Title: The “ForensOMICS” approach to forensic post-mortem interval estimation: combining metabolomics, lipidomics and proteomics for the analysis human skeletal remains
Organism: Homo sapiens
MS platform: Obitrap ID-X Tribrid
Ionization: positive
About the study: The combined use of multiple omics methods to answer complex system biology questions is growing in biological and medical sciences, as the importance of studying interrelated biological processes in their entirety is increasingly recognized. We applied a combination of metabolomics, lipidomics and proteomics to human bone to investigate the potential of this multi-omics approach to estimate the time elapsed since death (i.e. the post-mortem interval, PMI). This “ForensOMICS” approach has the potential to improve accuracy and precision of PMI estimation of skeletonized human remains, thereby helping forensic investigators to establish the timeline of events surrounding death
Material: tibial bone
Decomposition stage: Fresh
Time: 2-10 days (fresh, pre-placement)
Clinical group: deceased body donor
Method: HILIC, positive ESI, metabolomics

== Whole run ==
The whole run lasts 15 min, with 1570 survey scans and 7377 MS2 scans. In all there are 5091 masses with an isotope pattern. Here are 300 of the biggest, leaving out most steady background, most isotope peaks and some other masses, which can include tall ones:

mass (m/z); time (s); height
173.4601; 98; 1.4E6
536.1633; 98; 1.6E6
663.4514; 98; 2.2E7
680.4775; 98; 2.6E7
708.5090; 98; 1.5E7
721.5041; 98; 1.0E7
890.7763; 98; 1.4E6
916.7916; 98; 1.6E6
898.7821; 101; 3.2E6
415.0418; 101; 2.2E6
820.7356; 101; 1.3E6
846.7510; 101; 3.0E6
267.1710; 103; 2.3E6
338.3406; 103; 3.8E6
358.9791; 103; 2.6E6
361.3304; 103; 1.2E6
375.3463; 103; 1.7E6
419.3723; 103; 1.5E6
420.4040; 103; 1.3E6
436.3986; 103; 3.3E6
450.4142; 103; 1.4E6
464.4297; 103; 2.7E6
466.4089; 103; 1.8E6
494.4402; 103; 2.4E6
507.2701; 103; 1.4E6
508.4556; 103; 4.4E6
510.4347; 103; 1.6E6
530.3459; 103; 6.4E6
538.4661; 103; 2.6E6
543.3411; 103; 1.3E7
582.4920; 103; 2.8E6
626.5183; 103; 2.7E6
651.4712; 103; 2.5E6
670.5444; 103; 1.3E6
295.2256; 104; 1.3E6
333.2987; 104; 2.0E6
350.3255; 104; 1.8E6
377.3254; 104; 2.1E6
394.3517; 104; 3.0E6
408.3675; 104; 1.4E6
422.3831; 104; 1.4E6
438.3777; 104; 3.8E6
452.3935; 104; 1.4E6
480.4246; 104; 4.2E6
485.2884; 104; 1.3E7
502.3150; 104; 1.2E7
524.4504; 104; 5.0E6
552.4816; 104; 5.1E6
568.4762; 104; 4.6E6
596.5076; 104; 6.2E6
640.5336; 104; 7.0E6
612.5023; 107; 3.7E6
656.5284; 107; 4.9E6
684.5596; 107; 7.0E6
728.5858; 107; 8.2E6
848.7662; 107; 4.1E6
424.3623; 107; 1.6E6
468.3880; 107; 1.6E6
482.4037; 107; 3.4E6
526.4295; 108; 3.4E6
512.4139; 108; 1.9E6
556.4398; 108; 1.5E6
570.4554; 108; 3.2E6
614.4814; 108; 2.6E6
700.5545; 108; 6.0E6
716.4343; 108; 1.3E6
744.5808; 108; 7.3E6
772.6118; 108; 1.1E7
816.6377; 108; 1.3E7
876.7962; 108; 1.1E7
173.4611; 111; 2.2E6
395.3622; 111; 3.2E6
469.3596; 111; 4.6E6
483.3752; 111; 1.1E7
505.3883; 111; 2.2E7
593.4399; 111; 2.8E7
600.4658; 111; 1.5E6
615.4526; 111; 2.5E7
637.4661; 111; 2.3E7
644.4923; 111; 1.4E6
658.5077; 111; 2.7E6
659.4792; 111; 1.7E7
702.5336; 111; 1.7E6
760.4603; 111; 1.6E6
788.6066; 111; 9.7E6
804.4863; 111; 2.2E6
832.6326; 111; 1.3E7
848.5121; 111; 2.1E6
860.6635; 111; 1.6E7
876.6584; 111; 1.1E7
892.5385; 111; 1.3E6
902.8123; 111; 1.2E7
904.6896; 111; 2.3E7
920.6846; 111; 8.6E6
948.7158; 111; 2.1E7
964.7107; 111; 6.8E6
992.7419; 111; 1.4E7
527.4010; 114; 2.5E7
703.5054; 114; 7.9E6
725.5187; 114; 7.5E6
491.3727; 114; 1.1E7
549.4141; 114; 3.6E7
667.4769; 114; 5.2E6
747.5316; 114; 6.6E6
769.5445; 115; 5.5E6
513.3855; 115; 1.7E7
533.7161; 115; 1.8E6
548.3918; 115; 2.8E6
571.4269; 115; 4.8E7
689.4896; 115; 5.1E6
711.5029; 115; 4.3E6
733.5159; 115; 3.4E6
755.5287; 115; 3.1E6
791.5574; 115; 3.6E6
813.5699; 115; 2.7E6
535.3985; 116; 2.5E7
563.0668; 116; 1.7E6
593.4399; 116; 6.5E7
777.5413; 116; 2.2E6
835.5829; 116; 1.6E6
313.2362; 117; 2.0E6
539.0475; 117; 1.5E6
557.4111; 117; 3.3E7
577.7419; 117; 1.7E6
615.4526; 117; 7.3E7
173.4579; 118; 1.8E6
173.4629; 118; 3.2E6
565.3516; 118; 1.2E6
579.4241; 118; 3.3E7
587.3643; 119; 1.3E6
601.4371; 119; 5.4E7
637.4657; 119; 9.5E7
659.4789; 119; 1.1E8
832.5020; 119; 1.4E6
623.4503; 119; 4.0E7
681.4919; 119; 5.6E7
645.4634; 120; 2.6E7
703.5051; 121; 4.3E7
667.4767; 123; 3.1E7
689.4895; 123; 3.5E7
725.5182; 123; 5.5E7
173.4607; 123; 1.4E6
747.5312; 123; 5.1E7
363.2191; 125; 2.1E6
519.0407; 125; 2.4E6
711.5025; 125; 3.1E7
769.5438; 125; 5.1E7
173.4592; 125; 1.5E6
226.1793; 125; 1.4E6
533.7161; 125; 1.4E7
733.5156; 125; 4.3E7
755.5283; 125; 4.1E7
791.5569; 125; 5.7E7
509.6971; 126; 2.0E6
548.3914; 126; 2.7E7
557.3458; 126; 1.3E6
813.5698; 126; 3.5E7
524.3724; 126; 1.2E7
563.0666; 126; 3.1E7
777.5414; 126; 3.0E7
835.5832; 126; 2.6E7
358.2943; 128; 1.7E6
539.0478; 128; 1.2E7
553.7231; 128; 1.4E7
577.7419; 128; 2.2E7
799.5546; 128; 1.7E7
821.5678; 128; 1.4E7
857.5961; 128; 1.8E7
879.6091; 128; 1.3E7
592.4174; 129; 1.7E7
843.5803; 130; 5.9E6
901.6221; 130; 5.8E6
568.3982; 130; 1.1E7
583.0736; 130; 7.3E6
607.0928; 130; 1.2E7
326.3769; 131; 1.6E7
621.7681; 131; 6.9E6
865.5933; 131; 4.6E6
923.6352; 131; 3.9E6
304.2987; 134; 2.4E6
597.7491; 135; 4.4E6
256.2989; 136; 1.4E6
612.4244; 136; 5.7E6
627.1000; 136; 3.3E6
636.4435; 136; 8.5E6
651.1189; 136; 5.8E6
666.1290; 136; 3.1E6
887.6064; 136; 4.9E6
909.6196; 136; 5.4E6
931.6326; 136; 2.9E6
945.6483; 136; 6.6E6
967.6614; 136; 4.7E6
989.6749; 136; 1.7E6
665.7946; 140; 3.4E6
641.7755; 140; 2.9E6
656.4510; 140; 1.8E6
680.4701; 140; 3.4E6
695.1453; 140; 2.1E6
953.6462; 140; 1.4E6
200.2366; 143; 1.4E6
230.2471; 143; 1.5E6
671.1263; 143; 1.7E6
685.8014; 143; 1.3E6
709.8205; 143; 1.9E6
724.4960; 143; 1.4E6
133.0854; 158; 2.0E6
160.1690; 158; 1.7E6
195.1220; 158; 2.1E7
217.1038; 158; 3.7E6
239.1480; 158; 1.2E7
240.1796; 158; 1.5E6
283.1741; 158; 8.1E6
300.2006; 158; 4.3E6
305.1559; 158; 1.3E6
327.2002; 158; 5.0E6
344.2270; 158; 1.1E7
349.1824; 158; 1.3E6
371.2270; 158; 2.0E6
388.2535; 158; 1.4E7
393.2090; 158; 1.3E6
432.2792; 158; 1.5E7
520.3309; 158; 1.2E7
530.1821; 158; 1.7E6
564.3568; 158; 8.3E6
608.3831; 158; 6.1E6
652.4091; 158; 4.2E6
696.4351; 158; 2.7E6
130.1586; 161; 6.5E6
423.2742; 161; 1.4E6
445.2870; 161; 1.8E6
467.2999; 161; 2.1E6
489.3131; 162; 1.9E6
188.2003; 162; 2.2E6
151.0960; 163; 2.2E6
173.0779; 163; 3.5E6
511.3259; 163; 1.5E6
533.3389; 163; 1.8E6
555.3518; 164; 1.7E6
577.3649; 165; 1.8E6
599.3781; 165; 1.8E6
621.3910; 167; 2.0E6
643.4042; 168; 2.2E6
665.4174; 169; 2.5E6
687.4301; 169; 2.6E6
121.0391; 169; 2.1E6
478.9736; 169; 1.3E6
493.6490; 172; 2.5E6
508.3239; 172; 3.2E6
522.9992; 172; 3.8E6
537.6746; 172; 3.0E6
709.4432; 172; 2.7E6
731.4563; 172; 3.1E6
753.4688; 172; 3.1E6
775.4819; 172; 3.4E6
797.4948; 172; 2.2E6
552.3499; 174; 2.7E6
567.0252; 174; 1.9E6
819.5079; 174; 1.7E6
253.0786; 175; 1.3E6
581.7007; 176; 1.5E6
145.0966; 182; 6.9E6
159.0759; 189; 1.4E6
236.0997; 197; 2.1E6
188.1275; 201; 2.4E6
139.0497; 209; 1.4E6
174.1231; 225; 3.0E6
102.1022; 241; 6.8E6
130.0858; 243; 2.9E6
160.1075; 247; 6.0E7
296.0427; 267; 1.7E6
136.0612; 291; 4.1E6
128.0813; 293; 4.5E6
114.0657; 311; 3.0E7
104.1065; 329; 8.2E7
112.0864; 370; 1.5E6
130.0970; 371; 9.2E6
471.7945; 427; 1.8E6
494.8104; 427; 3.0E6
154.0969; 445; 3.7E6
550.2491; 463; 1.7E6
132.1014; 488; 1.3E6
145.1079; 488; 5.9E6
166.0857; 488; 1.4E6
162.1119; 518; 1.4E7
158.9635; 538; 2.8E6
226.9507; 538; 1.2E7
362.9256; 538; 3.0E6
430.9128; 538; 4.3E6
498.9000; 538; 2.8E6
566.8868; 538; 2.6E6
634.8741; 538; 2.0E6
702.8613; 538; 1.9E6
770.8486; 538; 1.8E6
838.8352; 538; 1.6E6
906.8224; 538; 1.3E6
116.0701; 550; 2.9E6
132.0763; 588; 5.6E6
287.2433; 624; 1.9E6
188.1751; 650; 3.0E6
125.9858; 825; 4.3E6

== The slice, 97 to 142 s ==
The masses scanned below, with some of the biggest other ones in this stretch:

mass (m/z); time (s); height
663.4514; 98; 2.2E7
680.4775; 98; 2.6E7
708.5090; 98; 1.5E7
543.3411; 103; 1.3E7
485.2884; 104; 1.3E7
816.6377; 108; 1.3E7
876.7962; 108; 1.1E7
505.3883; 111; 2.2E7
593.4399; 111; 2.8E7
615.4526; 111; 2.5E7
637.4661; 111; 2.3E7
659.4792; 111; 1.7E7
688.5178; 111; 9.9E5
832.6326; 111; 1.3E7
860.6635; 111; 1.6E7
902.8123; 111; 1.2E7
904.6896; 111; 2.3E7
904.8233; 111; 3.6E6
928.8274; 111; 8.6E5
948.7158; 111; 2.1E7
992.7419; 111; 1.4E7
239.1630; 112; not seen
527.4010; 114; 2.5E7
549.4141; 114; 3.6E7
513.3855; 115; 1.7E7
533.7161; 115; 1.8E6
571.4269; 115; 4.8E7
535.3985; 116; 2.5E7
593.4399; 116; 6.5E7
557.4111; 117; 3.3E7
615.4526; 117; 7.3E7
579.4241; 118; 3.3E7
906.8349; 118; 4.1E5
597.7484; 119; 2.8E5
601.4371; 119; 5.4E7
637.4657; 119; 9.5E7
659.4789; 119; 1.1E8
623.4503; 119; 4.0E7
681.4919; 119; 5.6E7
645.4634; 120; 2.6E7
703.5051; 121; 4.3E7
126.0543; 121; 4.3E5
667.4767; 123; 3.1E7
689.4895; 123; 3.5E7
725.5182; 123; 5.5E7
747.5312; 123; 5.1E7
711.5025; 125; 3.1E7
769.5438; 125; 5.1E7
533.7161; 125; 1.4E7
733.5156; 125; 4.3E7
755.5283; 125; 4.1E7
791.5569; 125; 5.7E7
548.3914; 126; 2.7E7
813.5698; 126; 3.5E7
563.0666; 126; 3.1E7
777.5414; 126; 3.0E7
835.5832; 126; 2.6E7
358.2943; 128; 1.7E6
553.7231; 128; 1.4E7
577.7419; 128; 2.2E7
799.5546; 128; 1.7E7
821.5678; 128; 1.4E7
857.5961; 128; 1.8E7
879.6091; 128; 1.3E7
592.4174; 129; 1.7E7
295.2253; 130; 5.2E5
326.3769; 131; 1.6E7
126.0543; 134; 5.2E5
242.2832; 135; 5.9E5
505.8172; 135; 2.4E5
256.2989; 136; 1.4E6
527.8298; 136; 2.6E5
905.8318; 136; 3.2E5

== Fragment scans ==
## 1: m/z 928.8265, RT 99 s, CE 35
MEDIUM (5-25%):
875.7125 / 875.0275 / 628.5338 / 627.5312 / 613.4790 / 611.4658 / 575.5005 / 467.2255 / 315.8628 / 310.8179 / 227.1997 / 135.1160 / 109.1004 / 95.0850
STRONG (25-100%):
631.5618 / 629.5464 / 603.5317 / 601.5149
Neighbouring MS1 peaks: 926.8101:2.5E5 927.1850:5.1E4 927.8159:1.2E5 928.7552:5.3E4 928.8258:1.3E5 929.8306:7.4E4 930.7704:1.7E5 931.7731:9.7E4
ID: triacylglycerol; TG 56:4; C59H106O6; [M+NH4]+. Only the total of carbons and double bonds is known.
Peak formulas, by exact mass:
- 95.0850: C7H11+
- 109.1004: C8H13+
- 135.1160: C10H15+
- 227.1997: C14H27O2+
- 575.5005: C37H67O4+
- 601.5149: C39H69O4+
- 603.5317: C39H71O4+
- 627.5312: C41H71O4+
- 629.5464: C41H73O4+
- 631.5618: C41H75O4+

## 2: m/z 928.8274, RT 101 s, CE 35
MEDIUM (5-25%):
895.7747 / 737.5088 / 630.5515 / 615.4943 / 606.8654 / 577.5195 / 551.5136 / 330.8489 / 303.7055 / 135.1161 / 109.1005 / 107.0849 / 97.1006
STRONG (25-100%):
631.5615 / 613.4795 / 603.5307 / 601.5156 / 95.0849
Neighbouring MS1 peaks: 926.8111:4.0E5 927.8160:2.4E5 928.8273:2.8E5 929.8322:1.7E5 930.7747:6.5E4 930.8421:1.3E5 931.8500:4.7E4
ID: Ion C59H110NO6+, likely [M+NH4]+ of C59H106O6; structure open. (p = 0.96). Likely class: Glycerolipids.
Peak formulas, by exact mass:
- 95.0849: C7H11+
- 97.1006: C7H13+
- 107.0849: C8H11+
- 109.1005: C8H13+
- 135.1161: C10H15+
- 601.5156: C39H69O4+
- 603.5307: C39H71O4+
- 615.4943: C39H67O5+
- 631.5615: C41H75O4+

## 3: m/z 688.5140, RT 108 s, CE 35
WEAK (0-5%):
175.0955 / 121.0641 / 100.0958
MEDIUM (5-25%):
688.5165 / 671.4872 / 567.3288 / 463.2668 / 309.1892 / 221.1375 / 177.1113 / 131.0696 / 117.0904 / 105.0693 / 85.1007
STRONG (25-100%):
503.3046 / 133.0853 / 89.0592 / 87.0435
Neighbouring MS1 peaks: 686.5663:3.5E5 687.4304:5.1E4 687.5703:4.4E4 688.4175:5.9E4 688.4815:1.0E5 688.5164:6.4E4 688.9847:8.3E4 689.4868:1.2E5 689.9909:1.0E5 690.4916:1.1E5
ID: Ion C34H74NO12+, likely [M+NH4]+ of C34H70O12; structure open. (p = 0.85) Likely class: Organooxygen compounds. The spectrum may be mixed.
Chance of each structure for C34H70O12 [M+NH4]+:
- CCCCCCCCCCCCOCCOCCOCCOCCOCCOCCOCCOCCOCCOCCOCCO (0.36)
- CCCCCCCCCCC(C)OCCOCCOCCOCCOCCOCCOCCOCCOCCOCCOCCO (in silico) (0.04)
- not listed (0.60)
Peak formulas, by exact mass:
- 85.1007: C6H13+
- 87.0435: C4H7O2+
- 89.0592: C4H9O2+
- 105.0693: C8H9+
- 117.0904: C6H13O2+
- 131.0696: C6H11O3+
- 133.0853: C6H13O3+
- 175.0955: C8H15O4+
- 177.1113: C8H17O4+
- 221.1375: C10H21O5+
- 309.1892: C14H29O7+
- 503.3046: C22H47O12+
- 688.5165: precursor

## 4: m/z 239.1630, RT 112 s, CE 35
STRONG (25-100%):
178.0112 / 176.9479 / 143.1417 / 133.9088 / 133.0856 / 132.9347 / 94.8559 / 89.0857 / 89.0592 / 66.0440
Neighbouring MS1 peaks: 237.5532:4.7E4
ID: Best ion formula, uncertain: C14H23O3+. Much of the strong signal is not assigned to this ion.

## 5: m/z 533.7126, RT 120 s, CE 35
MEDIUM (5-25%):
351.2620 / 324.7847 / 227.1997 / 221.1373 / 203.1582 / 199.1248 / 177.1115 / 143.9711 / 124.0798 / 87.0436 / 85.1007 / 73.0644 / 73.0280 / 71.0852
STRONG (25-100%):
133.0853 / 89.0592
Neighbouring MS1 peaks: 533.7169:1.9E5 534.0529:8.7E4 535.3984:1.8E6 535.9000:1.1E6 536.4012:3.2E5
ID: Not annotated.

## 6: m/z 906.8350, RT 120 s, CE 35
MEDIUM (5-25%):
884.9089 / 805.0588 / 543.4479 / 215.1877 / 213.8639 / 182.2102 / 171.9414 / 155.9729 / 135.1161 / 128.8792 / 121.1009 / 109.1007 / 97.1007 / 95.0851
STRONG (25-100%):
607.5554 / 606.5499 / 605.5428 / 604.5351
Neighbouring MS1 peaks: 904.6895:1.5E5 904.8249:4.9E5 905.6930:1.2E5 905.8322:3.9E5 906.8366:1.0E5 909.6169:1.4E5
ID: No confident match or formula.

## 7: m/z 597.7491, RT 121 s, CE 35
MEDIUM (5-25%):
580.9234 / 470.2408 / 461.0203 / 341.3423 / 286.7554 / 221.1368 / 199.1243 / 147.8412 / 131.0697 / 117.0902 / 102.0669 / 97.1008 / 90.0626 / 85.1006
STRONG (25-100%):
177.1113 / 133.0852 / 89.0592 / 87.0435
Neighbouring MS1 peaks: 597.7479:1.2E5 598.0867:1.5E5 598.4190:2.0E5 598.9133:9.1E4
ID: Unknown. The spectrum may be mixed.

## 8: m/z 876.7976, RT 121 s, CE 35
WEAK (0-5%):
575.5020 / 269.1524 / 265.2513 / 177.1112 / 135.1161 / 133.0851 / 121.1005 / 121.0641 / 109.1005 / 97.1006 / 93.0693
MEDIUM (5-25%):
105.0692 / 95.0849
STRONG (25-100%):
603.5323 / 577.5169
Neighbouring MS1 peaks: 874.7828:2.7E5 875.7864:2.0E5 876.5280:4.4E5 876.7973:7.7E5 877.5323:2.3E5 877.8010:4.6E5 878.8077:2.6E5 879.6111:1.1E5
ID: Lipid: TG 52:2 (C55H102O6, [M+NH4]+).
Peak formulas, by exact mass:
- 95.0849: C7H11+
- 105.0692: C8H9+
- 121.0641: C8H9O+
- 121.1005: C9H13+
- 577.5169: C37H69O4+
- 603.5323: C39H71O4+

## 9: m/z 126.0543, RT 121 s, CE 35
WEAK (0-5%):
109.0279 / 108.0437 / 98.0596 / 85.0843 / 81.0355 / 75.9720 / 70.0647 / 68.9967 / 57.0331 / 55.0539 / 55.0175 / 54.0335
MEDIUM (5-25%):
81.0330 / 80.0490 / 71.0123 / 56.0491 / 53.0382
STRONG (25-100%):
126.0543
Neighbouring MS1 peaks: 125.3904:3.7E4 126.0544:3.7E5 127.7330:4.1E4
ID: Ion C6H8NO2+, likely [M+H]+ of C6H7NO2; structure open. (p = 0.99).
Chance of each structure for C6H7NO2 [M+H]+:
- 2-methyl-4H-1,4-oxazepin-5-one, CC1=CNC(=O)C=CO1 (0.06)
- Cc1occc(=O)c1N (in silico) (0.04)
- Cc1c(N)occc1=O (in silico) (0.03)
- not listed (0.87)
Peak formulas, by exact mass:
- 53.0382: C4H5+
- 54.0335: C3H4N+
- 55.0175: C3H3O+
- 55.0539: C4H7+
- 56.0491: C3H6N+
- 57.0331: C3H5O+
- 68.9967: C3HO2+
- 70.0647: C4H8N+
- 71.0123: C3H3O2+
- 80.0490: C5H6N+
- 81.0330: C5H5O+
- 98.0596: C5H8NO+
- 108.0437: C6H6NO+
- 109.0279: C6H5O2+
- 126.0543: precursor

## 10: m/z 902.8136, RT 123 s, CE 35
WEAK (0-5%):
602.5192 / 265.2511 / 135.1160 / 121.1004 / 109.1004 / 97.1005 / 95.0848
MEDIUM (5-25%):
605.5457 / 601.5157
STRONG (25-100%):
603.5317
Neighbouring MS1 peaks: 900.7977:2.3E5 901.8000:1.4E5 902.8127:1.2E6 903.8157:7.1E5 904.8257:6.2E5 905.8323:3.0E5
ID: triacylglycerol; TG 54:3; C57H104O6; [M+NH4]+.
Peak formulas, by exact mass:
- 95.0848: C7H11+
- 265.2511: C18H33O+
- 601.5157: C39H69O4+
- 603.5317: C39H71O4+
- 605.5457: C39H73O4+

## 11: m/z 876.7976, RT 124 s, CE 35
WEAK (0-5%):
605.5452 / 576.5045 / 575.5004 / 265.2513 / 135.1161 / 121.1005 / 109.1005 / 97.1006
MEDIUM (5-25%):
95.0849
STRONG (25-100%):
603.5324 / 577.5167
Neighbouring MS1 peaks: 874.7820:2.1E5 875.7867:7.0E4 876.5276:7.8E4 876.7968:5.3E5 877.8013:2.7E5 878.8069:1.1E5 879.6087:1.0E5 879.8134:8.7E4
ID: Level 3: TG 52:2 | C55H102O6 | [M+NH4]+. Sum composition; the individual chains are not resolved.
Peak formulas, by exact mass:
- 95.0849: C7H11+
- 109.1005: C8H13+
- 265.2513: C18H33O+
- 577.5167: C37H69O4+
- 603.5324: C39H71O4+

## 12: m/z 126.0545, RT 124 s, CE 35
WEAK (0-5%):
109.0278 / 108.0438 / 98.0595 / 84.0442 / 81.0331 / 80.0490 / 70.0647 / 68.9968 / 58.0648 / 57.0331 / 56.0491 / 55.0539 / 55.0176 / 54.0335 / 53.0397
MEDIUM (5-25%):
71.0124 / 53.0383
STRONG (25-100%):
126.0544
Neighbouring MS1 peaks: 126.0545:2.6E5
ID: Ion C6H8NO2+, likely [M+H]+ of C6H7NO2; structure open. (p = 0.99).
Chance of each structure for C6H7NO2 [M+H]+:
- 2-methyl-4H-1,4-oxazepin-5-one, CC1=CNC(=O)C=CO1 (0.06)
- Cc1occc(=O)c1N (in silico) (0.04)
- Cc1c(N)occc1=O (in silico) (0.03)
- not listed (0.87)
Peak formulas, by exact mass:
- 53.0383: C4H5+
- 54.0335: C3H4N+
- 55.0176: C3H3O+
- 55.0539: C4H7+
- 56.0491: C3H6N+
- 57.0331: C3H5O+
- 68.9968: C3HO2+
- 70.0647: C4H8N+
- 71.0124: C3H3O2+
- 80.0490: C5H6N+
- 81.0331: C5H5O+
- 84.0442: C4H6NO+
- 98.0595: C5H8NO+
- 108.0438: C6H6NO+
- 109.0278: C6H5O2+
- 126.0544: precursor

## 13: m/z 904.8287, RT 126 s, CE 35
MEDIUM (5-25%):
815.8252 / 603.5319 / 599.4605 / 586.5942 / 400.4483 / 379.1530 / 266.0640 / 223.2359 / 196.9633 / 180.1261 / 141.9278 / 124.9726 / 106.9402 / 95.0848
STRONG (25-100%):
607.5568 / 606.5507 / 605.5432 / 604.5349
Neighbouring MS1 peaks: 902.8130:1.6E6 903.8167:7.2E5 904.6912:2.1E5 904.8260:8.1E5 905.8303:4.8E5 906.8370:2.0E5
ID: triacylglycerol; TG 54:2; C57H106O6; [M+NH4]+. Sum composition; the individual chains are not resolved.
Peak formulas, by exact mass:
- 95.0848: C7H11+
- 603.5319: C39H71O4+

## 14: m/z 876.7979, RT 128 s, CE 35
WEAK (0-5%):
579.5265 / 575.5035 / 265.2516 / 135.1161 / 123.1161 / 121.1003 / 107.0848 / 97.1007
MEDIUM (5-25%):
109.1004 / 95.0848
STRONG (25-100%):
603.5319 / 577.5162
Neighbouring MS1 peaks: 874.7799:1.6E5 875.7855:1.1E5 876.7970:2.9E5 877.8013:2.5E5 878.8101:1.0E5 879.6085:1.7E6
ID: Level 3: TG 52:2 | C55H102O6 | [M+NH4]+. Only the total of carbons and double bonds is known.
Peak formulas, by exact mass:
- 95.0848: C7H11+
- 109.1004: C8H13+
- 135.1161: C10H15+
- 577.5162: C37H69O4+
- 603.5319: C39H71O4+

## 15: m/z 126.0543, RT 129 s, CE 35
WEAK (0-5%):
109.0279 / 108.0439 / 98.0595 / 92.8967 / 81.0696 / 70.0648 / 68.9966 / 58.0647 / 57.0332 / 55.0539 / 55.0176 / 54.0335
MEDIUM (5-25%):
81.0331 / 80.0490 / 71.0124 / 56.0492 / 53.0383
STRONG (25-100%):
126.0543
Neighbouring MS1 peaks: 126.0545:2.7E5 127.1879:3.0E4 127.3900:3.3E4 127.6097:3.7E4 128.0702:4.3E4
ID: Ion C6H8NO2+, likely [M+H]+ of C6H7NO2; structure open. (p = 0.99).
Chance of each structure for C6H7NO2 [M+H]+:
- 2-methyl-4H-1,4-oxazepin-5-one, CC1=CNC(=O)C=CO1 (0.06)
- Cc1occc(=O)c1N (in silico) (0.04)
- Cc1c(N)occc1=O (in silico) (0.03)
- not listed (0.87)
Peak formulas, by exact mass:
- 53.0383: C4H5+
- 54.0335: C3H4N+
- 55.0176: C3H3O+
- 55.0539: C4H7+
- 56.0492: C3H6N+
- 57.0332: C3H5O+
- 68.9966: C3HO2+
- 70.0648: C4H8N+
- 71.0124: C3H3O2+
- 80.0490: C5H6N+
- 81.0331: C5H5O+
- 98.0595: C5H8NO+
- 108.0439: C6H6NO+
- 109.0279: C6H5O2+
- 126.0543: precursor

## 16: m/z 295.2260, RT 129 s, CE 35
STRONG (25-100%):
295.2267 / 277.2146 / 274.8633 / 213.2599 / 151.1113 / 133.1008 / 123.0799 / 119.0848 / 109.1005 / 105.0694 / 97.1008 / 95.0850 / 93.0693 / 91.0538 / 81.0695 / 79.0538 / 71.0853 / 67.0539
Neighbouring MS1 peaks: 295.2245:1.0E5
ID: Ion formula C18H31O3+; adduct and structure open. (p = 0.99).
Peak formulas, by exact mass:
- 67.0539: C5H7+
- 71.0853: C5H11+
- 79.0538: C6H7+
- 81.0695: C6H9+
- 91.0538: C7H7+
- 93.0693: C7H9+
- 95.0850: C7H11+
- 97.1008: C7H13+
- 105.0694: C8H9+
- 109.1005: C8H13+
- 119.0848: C9H11+
- 123.0799: C8H11O+
- 133.1008: C10H13+
- 151.1113: C10H15O+
- 277.2146: C18H29O2+
- 295.2267: precursor

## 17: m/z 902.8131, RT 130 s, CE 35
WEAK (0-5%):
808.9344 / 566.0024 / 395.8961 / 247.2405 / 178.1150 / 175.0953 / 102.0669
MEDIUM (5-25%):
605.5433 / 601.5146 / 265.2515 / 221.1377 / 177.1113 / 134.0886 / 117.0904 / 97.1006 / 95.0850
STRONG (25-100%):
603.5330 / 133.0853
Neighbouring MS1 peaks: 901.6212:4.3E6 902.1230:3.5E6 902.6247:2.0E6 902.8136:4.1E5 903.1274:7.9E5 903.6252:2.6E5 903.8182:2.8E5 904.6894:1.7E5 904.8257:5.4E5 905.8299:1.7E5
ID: Ion C57H108NO6+, likely [M+NH4]+ of C57H104O6; structure open. (p = 0.92).
Peak formulas, by exact mass:
- 95.0850: C7H11+
- 97.1006: C7H13+
- 117.0904: C6H13O2+
- 175.0953: C8H15O4+
- 247.2405: C18H31+
- 265.2515: C18H33O+
- 601.5146: C39H69O4+
- 603.5330: C39H71O4+

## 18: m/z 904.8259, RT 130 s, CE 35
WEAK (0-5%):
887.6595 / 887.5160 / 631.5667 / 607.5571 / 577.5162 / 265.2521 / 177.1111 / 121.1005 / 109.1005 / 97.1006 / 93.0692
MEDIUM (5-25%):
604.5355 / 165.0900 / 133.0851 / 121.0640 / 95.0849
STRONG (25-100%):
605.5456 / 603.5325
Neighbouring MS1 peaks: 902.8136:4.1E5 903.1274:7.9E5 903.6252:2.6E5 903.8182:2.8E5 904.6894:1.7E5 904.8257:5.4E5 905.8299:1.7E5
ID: [M+NH4]+ of TG 54:2, C57H106O6 (rule-based lipid annotation). Sum composition; the individual chains are not resolved.
Peak formulas, by exact mass:
- 95.0849: C7H11+
- 97.1006: C7H13+
- 121.0640: C8H9O+
- 165.0900: C10H13O2+
- 577.5162: C37H69O4+
- 603.5325: C39H71O4+
- 605.5456: C39H73O4+

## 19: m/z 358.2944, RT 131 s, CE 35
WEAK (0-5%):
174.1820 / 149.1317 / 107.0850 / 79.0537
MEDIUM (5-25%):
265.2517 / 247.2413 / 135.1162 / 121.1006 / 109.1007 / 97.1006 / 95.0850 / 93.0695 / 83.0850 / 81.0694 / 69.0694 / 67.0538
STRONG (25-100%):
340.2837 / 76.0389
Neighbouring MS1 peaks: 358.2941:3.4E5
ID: Ion formula C20H40NO4+; adduct and structure open. (p = 1.00).
Peak formulas, by exact mass:
- 67.0538: C5H7+
- 69.0694: C5H9+
- 76.0389: C2H6NO2+
- 81.0694: C6H9+
- 83.0850: C6H11+
- 93.0695: C7H9+
- 95.0850: C7H11+
- 97.1006: C7H13+
- 107.0850: C8H11+
- 109.1007: C8H13+
- 121.1006: C9H13+
- 135.1162: C10H15+
- 149.1317: C11H17+
- 247.2413: C18H31+
- 265.2517: C18H33O+
- 340.2837: C20H38NO3+

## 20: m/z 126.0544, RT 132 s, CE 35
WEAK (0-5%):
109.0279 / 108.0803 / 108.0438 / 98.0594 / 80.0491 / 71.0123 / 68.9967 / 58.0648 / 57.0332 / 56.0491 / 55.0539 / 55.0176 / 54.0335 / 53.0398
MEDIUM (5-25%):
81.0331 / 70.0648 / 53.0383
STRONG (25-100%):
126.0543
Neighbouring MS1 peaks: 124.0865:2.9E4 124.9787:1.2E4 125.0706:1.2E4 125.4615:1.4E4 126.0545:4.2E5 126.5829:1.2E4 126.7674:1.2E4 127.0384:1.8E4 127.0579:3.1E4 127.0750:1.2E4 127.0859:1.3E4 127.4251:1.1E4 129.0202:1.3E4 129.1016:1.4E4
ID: Ion formula C6H8NO2+; adduct and structure open. (p = 1.00).
Peak formulas, by exact mass:
- 53.0383: C4H5+
- 54.0335: C3H4N+
- 55.0176: C3H3O+
- 55.0539: C4H7+
- 56.0491: C3H6N+
- 57.0332: C3H5O+
- 68.9967: C3HO2+
- 70.0648: C4H8N+
- 71.0123: C3H3O2+
- 80.0491: C5H6N+
- 81.0331: C5H5O+
- 98.0594: C5H8NO+
- 108.0438: C6H6NO+
- 109.0279: C6H5O2+
- 126.0543: precursor

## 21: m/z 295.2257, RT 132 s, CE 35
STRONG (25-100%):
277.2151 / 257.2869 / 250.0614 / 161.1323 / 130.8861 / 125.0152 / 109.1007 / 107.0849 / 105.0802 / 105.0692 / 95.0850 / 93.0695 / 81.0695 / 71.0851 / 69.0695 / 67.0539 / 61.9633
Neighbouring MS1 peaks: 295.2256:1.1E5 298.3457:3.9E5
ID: Ion formula C18H31O3+; adduct and structure open. (p = 1.00).
Peak formulas, by exact mass:
- 67.0539: C5H7+
- 69.0695: C5H9+
- 71.0851: C5H11+
- 81.0695: C6H9+
- 93.0695: C7H9+
- 95.0850: C7H11+
- 105.0692: C8H9+
- 107.0849: C8H11+
- 109.1007: C8H13+
- 161.1323: C12H17+
- 277.2151: C18H29O2+

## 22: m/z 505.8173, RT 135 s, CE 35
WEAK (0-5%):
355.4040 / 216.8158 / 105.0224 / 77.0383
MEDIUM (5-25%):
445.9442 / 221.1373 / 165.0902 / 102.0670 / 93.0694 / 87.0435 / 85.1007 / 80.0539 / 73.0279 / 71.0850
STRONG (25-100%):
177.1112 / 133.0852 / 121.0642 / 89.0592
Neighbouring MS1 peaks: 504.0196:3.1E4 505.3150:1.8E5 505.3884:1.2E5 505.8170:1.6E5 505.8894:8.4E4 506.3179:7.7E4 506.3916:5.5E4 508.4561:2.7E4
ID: Unassigned. The spectrum may be mixed.

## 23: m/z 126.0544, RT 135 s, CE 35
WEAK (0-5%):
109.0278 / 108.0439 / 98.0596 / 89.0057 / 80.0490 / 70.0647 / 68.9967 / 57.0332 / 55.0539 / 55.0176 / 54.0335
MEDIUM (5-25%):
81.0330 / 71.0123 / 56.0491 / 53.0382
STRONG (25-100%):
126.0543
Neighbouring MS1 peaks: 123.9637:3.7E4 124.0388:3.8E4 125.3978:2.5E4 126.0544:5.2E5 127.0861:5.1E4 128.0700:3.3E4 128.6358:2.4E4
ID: Ion formula C6H8NO2+; adduct and structure open. (p = 1.00).
Peak formulas, by exact mass:
- 53.0382: C4H5+
- 54.0335: C3H4N+
- 55.0176: C3H3O+
- 55.0539: C4H7+
- 56.0491: C3H6N+
- 57.0332: C3H5O+
- 68.9967: C3HO2+
- 70.0647: C4H8N+
- 71.0123: C3H3O2+
- 80.0490: C5H6N+
- 81.0330: C5H5O+
- 98.0596: C5H8NO+
- 108.0439: C6H6NO+
- 109.0278: C6H5O2+
- 126.0543: precursor

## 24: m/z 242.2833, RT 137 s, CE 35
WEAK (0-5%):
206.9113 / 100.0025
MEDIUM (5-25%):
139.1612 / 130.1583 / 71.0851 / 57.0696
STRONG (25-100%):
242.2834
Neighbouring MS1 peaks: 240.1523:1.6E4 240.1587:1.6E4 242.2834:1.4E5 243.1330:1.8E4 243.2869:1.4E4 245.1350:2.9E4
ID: Ion formula C16H36N+; adduct and structure open. (p = 1.00).
Peak formulas, by exact mass:
- 57.0696: C4H9+
- 71.0851: C5H11+
- 130.1583: C8H20N+
- 242.2834: precursor

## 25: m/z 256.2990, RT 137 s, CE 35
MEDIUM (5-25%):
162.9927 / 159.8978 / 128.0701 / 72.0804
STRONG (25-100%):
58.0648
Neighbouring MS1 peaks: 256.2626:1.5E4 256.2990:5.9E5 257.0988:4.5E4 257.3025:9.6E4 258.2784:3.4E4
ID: Ion formula C17H38N+; adduct and structure open. (p = 0.96).
Peak formulas, by exact mass:
- 58.0648: C3H8N+
- 72.0804: C4H10N+

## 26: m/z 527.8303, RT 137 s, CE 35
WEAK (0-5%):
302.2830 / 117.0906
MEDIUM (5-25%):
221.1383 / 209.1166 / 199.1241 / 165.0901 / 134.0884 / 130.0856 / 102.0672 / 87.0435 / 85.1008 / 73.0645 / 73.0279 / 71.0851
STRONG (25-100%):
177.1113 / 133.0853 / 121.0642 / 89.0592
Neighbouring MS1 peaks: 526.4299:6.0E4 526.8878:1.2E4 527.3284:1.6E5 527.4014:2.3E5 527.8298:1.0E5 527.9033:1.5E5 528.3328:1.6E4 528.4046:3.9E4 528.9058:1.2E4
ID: Not annotated. The spectrum may be mixed.

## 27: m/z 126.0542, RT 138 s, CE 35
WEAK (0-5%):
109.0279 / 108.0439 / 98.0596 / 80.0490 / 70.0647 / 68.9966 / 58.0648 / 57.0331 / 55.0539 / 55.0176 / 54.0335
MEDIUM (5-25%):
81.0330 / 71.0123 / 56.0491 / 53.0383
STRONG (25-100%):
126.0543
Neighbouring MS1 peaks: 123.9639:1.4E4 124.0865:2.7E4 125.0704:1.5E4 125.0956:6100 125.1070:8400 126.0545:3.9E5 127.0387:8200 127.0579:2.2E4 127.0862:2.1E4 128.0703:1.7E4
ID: Ion C6H8NO2+, likely [M+H]+ of C6H7NO2; structure open. (p = 0.99).
Chance of each structure for C6H7NO2 [M+H]+:
- 2-methyl-4H-1,4-oxazepin-5-one, CC1=CNC(=O)C=CO1 (0.06)
- Cc1occc(=O)c1N (in silico) (0.04)
- Cc1c(N)occc1=O (in silico) (0.03)
- not listed (0.87)
Peak formulas, by exact mass:
- 53.0383: C4H5+
- 54.0335: C3H4N+
- 55.0176: C3H3O+
- 55.0539: C4H7+
- 56.0491: C3H6N+
- 57.0331: C3H5O+
- 68.9966: C3HO2+
- 70.0647: C4H8N+
- 71.0123: C3H3O2+
- 80.0490: C5H6N+
- 81.0330: C5H5O+
- 98.0596: C5H8NO+
- 108.0439: C6H6NO+
- 109.0279: C6H5O2+
- 126.0543: precursor

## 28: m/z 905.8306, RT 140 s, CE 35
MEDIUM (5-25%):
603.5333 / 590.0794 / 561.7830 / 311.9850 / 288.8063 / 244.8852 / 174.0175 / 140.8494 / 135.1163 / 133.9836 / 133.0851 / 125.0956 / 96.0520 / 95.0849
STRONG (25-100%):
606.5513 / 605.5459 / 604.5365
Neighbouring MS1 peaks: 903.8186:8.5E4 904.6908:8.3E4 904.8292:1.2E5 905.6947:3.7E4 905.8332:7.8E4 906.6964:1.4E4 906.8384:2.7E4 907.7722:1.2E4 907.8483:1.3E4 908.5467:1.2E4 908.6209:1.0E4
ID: Ion formula C57H110NO6+; adduct and structure open. What was isolated is the M+1 isotope of that ion.

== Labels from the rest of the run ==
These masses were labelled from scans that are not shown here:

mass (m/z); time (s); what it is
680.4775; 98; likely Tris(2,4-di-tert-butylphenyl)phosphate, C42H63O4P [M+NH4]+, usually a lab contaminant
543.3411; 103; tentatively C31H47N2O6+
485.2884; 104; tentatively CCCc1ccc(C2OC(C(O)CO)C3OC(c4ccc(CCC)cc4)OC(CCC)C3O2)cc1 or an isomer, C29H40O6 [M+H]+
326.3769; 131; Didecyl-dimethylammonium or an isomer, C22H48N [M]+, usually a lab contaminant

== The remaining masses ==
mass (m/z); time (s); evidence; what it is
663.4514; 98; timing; probably [M+H]+ of the molecule that gives 680.4775 (likely Tris(2,4-di-tert-butylphenyl)phosphate), usually a lab contaminant
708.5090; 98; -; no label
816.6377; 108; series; likely a PEG-type polymer or detergent, in a series with steps of C2H4O
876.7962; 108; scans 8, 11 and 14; TG 52:2, C55H102O6 [M+NH4]+
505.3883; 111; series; likely a PEG-type polymer or detergent, in a series with steps of C2H4O
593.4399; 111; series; likely a PEG-type polymer or detergent, in a series with steps of C2H4O
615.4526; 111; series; likely a PEG-type polymer or detergent, in a series with steps of C2H4O
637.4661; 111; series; likely a PEG-type polymer or detergent, in a series with steps of C2H4O
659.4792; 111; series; likely a PEG-type polymer or detergent, in a series with steps of C2H4O
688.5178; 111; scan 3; probably C34H70O12 [M+NH4]+ (the spectrum may be mixed), in a PEG-type series, so probably a contaminant
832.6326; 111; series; likely a PEG-type polymer or detergent, in a series with steps of C2H4O
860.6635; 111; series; likely a PEG-type polymer or detergent, in a series with steps of C2H4O
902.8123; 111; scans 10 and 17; TG 54:3, C57H104O6 [M+NH4]+
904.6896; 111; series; likely a PEG-type polymer or detergent, in a series with steps of C2H4O
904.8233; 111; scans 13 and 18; TG 54:2, C57H106O6 [M+NH4]+
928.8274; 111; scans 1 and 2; TG 56:4, C59H106O6 [M+NH4]+
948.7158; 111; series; likely a PEG-type polymer or detergent, in a series with steps of C2H4O
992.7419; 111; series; likely a PEG-type polymer or detergent, in a series with steps of C2H4O
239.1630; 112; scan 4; tentatively C14H23O3+ (the spectrum may be mixed) (not in the survey scan, so doubtful)
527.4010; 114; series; likely a PEG-type polymer or detergent, in a series with steps of C2H4O
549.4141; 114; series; likely a PEG-type polymer or detergent, in a series with steps of C2H4O
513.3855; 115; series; likely a PEG-type polymer or detergent, in a series with steps of C2H4O
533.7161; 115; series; likely a PEG-type polymer or detergent, in a series with steps of C2H4O
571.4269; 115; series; likely a PEG-type polymer or detergent, in a series with steps of C2H4O
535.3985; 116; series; likely a PEG-type polymer or detergent, in a series with steps of C2H4O
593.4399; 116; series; likely a PEG-type polymer or detergent, in a series with steps of C2H4O
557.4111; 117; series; likely a PEG-type polymer or detergent, in a series with steps of C2H4O
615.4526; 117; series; likely a PEG-type polymer or detergent, in a series with steps of C2H4O
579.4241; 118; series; likely a PEG-type polymer or detergent, in a series with steps of C2H4O
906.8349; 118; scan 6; no label
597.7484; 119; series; likely a PEG-type polymer or detergent, in a series with steps of C2H4O
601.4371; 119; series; likely a PEG-type polymer or detergent, in a series with steps of C2H4O
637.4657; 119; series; likely a PEG-type polymer or detergent, in a series with steps of C2H4O
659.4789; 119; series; likely a PEG-type polymer or detergent, in a series with steps of C2H4O
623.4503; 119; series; likely a PEG-type polymer or detergent, in a series with steps of C2H4O
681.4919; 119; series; likely a PEG-type polymer or detergent, in a series with steps of C2H4O
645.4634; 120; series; likely a PEG-type polymer or detergent, in a series with steps of C2H4O
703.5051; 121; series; likely a PEG-type polymer or detergent, in a series with steps of C2H4O
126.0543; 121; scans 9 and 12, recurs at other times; probably C6H7NO2 [M+H]+ (perhaps background, or a peak's tail)
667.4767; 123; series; likely a PEG-type polymer or detergent, in a series with steps of C2H4O
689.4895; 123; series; likely a PEG-type polymer or detergent, in a series with steps of C2H4O
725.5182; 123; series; likely a PEG-type polymer or detergent, in a series with steps of C2H4O
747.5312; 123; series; likely a PEG-type polymer or detergent, in a series with steps of C2H4O
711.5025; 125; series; likely a PEG-type polymer or detergent, in a series with steps of C2H4O
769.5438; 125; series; likely a PEG-type polymer or detergent, in a series with steps of C2H4O
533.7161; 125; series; likely a PEG-type polymer or detergent, in a series with steps of C2H4O
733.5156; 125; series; likely a PEG-type polymer or detergent, in a series with steps of C2H4O
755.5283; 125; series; likely a PEG-type polymer or detergent, in a series with steps of C2H4O
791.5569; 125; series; likely a PEG-type polymer or detergent, in a series with steps of C2H4O
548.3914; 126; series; likely a PEG-type polymer or detergent, in a series with steps of C2H4O
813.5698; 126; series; likely a PEG-type polymer or detergent, in a series with steps of C2H4O
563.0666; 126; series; likely a PEG-type polymer or detergent, in a series with steps of C2H4O
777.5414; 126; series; likely a PEG-type polymer or detergent, in a series with steps of C2H4O
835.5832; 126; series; likely a PEG-type polymer or detergent, in a series with steps of C2H4O
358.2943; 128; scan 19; C20H40NO4+
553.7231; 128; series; likely a PEG-type polymer or detergent, in a series with steps of C2H4O
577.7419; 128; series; likely a PEG-type polymer or detergent, in a series with steps of C2H4O
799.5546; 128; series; likely a PEG-type polymer or detergent, in a series with steps of C2H4O
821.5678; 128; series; likely a PEG-type polymer or detergent, in a series with steps of C2H4O
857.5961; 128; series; likely a PEG-type polymer or detergent, in a series with steps of C2H4O
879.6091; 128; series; likely a PEG-type polymer or detergent, in a series with steps of C2H4O
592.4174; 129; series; likely a PEG-type polymer or detergent, in a series with steps of C2H4O
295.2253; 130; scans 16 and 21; C18H31O3+
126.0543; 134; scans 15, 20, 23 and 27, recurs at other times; probably C6H7NO2 [M+H]+ (perhaps background, or a peak's tail)
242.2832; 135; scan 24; C16H36N+
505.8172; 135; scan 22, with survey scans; probably an isotope peak of 505.3156
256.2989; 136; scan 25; C17H38N+
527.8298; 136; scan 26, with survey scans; probably an isotope peak of 527.3283
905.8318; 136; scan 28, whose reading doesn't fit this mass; no label

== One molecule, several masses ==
- At 98 s, 2 masses probably come from one molecule, likely Tris(2,4-di-tert-butylphenyl)phosphate (C42H63O4P), usually a lab contaminant: 680.4775 [M+NH4]+ and 663.4514 [M+H]+.